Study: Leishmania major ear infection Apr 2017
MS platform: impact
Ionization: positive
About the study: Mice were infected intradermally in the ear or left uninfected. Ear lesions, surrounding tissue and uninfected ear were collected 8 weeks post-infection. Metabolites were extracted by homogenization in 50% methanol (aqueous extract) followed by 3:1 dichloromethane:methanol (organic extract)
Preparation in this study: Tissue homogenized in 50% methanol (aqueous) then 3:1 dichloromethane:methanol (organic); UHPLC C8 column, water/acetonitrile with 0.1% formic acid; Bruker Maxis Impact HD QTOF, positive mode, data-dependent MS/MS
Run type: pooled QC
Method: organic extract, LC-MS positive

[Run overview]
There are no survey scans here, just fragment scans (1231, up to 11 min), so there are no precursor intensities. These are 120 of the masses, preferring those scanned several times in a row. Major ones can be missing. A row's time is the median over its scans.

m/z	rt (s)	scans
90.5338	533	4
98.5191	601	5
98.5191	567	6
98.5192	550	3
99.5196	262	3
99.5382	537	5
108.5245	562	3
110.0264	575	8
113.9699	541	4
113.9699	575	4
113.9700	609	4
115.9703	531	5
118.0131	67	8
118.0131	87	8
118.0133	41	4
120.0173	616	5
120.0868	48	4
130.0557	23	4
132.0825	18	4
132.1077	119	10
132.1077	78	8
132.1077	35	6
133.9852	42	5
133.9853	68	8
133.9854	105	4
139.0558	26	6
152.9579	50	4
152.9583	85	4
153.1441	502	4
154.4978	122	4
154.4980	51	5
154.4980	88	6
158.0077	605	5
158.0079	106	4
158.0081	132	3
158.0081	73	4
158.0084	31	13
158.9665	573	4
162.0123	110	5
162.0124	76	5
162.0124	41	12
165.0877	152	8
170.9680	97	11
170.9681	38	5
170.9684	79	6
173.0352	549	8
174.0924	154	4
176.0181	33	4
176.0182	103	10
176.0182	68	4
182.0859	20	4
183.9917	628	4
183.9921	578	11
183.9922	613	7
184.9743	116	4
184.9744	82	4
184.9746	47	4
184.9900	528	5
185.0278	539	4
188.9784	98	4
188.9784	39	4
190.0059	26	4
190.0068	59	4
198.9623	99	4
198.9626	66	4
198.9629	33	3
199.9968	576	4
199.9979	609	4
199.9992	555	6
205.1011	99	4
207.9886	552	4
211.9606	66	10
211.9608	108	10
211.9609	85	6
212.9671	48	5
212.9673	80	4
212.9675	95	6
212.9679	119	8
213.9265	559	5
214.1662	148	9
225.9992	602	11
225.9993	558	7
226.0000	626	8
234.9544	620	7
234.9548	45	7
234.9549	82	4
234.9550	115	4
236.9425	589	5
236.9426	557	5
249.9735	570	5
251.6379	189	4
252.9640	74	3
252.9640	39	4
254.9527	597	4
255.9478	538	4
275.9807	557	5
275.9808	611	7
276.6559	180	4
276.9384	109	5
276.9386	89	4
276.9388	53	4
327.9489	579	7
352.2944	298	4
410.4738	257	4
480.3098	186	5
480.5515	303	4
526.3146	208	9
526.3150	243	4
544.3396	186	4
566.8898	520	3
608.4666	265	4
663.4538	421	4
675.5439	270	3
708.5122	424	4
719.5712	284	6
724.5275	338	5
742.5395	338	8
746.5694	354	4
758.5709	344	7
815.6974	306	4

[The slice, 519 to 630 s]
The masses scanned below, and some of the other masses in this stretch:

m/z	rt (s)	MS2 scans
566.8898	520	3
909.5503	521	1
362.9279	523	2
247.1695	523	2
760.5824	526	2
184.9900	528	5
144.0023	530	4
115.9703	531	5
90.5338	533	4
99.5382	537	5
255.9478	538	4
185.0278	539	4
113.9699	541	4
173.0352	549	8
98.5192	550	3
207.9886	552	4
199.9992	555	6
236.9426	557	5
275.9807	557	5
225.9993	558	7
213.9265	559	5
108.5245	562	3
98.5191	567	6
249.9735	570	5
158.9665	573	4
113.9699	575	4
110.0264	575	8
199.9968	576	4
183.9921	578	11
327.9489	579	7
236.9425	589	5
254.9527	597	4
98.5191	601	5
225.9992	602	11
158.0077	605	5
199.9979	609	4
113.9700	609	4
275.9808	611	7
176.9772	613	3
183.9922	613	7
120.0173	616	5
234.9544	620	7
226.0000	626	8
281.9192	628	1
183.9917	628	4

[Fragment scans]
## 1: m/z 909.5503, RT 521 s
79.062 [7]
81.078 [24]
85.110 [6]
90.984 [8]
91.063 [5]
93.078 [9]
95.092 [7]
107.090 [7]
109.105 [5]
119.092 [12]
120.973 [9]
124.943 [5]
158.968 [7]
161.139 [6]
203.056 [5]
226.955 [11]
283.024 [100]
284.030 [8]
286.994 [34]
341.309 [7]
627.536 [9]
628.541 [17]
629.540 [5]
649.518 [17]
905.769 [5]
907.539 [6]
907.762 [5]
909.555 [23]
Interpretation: Best ion formula, uncertain: C47H83NaO13P+. (p = 0.58).
Peaks:
- 203.056 = C8H11O6+
- 286.994 = C8H9NaO8P+
- 341.309 = C21H41O3+
- 909.555 = precursor

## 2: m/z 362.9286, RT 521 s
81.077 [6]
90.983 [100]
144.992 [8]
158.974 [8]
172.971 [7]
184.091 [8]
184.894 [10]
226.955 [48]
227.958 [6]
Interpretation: Reads as salt cluster ion. (p = 0.80)

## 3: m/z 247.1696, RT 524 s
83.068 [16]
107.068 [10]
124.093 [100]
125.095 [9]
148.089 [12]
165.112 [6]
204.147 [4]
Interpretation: Best ion formula, uncertain: C16H23O2+. The call may need more than this one scan. Much of the strong signal is not assigned to this ion.

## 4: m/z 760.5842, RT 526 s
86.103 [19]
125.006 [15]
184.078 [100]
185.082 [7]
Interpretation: C42H83NO8P+; most likely C42H82NO8P as [M+H]+. No structure assigned. A better scan would help confirm this. (p = 0.87).
Peaks:
- 184.078 = C12H10NO+

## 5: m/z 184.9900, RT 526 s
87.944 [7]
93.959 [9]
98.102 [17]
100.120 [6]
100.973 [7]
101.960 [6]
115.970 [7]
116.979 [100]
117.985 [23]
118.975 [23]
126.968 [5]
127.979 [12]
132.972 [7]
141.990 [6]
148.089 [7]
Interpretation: Reads as inorganic or metal-containing ion. A better scan would help confirm this. (p = 0.78)

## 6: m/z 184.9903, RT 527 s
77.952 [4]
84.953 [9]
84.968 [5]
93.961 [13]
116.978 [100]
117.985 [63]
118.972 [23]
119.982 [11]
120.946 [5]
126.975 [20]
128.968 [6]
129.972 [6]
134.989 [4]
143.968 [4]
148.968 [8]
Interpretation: Reads as inorganic or metal-containing ion. (p = 0.80)

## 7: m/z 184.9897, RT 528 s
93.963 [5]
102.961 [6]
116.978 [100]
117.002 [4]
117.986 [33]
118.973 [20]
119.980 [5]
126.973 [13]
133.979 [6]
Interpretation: Reads as inorganic or metal-containing ion. (p = 0.80)

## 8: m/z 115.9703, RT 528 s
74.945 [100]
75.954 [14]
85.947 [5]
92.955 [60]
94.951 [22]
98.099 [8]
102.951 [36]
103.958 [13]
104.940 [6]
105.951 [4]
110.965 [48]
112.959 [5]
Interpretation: Reads as inorganic or metal-containing ion. (p = 0.80)

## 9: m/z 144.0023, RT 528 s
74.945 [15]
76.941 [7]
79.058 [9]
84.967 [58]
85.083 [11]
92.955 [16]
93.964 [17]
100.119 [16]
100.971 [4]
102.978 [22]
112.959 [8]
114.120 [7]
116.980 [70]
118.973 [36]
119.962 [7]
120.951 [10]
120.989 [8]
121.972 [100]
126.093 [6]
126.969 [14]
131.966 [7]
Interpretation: Reads as inorganic or metal-containing ion. (p = 0.80)

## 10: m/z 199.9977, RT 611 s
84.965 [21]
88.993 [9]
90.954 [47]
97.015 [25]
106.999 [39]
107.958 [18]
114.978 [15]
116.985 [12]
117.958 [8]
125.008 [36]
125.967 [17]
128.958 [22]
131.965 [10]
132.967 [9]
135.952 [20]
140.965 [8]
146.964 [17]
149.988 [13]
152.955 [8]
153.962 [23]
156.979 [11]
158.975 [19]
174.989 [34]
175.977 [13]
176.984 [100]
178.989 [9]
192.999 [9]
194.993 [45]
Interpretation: Reads as inorganic or metal-containing ion. (p = 0.80)

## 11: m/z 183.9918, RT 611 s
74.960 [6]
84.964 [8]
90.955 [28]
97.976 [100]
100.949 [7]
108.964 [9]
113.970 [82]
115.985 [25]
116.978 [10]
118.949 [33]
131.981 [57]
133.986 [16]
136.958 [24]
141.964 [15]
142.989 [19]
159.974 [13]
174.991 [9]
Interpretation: Reads as inorganic or metal-containing ion. (p = 0.80)

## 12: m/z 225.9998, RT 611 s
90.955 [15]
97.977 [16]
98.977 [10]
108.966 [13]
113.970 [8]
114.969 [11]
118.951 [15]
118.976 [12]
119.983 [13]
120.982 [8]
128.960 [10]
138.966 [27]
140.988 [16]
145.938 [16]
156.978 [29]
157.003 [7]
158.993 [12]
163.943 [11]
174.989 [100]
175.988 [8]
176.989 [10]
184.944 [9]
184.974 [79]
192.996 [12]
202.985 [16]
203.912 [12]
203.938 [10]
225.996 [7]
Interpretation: Tentative formulas, best first: C9H8NO2S2+ 0.31.

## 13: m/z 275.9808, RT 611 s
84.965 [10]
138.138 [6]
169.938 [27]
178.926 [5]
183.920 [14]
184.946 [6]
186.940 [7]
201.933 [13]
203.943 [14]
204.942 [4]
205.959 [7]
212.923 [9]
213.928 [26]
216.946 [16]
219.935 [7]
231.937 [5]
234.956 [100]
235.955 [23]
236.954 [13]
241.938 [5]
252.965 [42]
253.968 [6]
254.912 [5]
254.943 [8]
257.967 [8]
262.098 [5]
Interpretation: Reads as inorganic or metal-containing ion. A better scan would help confirm this. (p = 0.78)

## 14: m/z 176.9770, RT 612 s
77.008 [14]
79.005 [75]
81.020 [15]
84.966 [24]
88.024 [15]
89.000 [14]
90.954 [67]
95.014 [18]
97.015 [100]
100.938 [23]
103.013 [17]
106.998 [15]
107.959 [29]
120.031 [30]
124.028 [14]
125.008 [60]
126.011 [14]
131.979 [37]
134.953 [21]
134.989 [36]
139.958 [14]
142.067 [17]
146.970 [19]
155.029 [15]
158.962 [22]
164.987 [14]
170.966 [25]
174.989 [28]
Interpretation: No confident match or formula.

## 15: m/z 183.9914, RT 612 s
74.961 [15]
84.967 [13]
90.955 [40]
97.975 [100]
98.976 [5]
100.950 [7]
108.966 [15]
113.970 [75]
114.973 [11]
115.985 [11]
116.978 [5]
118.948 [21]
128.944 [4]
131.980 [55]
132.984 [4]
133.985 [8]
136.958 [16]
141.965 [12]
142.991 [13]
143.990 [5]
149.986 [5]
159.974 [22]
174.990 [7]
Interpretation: Reads as inorganic or metal-containing ion. (p = 0.80)

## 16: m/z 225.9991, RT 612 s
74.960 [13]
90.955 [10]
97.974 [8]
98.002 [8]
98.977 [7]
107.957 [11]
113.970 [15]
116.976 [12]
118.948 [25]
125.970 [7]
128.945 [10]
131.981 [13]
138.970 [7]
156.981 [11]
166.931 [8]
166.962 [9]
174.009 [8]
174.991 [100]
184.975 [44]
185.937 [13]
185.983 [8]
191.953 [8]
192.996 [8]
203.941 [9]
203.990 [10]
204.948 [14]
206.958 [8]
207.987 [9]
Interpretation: Best ion formula, uncertain: C9H8NO2S2+. Much of the strong signal is not assigned to this ion.

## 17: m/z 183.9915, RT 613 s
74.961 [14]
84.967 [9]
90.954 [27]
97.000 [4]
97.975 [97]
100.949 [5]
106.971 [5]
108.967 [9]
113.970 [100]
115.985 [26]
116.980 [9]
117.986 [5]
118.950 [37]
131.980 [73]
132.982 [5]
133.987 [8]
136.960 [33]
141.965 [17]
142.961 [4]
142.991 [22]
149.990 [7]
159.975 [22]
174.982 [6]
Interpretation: Reads as inorganic or metal-containing ion. (p = 0.80)

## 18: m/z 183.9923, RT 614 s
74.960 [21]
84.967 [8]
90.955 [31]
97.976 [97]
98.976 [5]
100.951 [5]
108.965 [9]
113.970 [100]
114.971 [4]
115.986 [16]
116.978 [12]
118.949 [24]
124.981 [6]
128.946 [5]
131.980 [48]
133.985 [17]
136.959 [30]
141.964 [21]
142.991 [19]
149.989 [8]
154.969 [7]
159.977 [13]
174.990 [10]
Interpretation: Reads as inorganic or metal-containing ion. (p = 0.80)

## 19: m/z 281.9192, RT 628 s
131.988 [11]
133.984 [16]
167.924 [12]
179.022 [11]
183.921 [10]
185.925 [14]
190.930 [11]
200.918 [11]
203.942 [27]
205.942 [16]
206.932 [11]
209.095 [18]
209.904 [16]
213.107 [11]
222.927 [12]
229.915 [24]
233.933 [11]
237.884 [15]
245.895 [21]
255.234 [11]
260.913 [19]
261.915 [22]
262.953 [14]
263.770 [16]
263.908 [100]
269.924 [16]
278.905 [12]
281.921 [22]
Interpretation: Neutral losses: HF to 261.915.

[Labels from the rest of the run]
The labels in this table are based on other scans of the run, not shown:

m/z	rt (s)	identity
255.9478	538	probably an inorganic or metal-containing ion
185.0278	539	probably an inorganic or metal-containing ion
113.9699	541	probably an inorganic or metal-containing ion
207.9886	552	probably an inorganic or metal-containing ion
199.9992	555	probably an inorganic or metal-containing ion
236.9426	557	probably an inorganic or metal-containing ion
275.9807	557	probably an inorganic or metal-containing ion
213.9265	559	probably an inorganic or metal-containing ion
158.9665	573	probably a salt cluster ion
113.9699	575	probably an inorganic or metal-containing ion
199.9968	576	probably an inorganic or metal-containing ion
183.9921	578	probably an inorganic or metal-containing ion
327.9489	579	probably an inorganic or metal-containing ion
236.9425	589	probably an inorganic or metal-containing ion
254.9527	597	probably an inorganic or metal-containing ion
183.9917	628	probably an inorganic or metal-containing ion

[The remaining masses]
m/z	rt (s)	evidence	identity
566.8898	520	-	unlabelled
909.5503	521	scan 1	tentatively C47H83NaO13P+
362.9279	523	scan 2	probably a salt cluster ion
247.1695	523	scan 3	tentatively C16H23O2+ (the spectrum may be mixed)
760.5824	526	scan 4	probably C42H82NO8P [M+H]+
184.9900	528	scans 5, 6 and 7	probably an inorganic or metal-containing ion
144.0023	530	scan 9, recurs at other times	probably an inorganic or metal-containing ion (perhaps background, or a peak's tail)
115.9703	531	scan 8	probably an inorganic or metal-containing ion
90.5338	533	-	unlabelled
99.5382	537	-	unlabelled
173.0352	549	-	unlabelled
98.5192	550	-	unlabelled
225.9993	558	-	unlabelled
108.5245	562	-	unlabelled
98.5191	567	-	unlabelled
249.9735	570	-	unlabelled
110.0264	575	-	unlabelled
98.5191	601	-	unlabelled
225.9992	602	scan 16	tentatively C9H8NO2S2+ (the spectrum may be mixed)
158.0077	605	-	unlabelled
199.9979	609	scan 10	probably an inorganic or metal-containing ion
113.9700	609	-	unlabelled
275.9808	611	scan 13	probably an inorganic or metal-containing ion
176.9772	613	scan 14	unlabelled
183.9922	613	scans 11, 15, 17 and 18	probably an inorganic or metal-containing ion
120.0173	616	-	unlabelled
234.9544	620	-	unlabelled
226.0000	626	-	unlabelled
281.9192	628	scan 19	unlabelled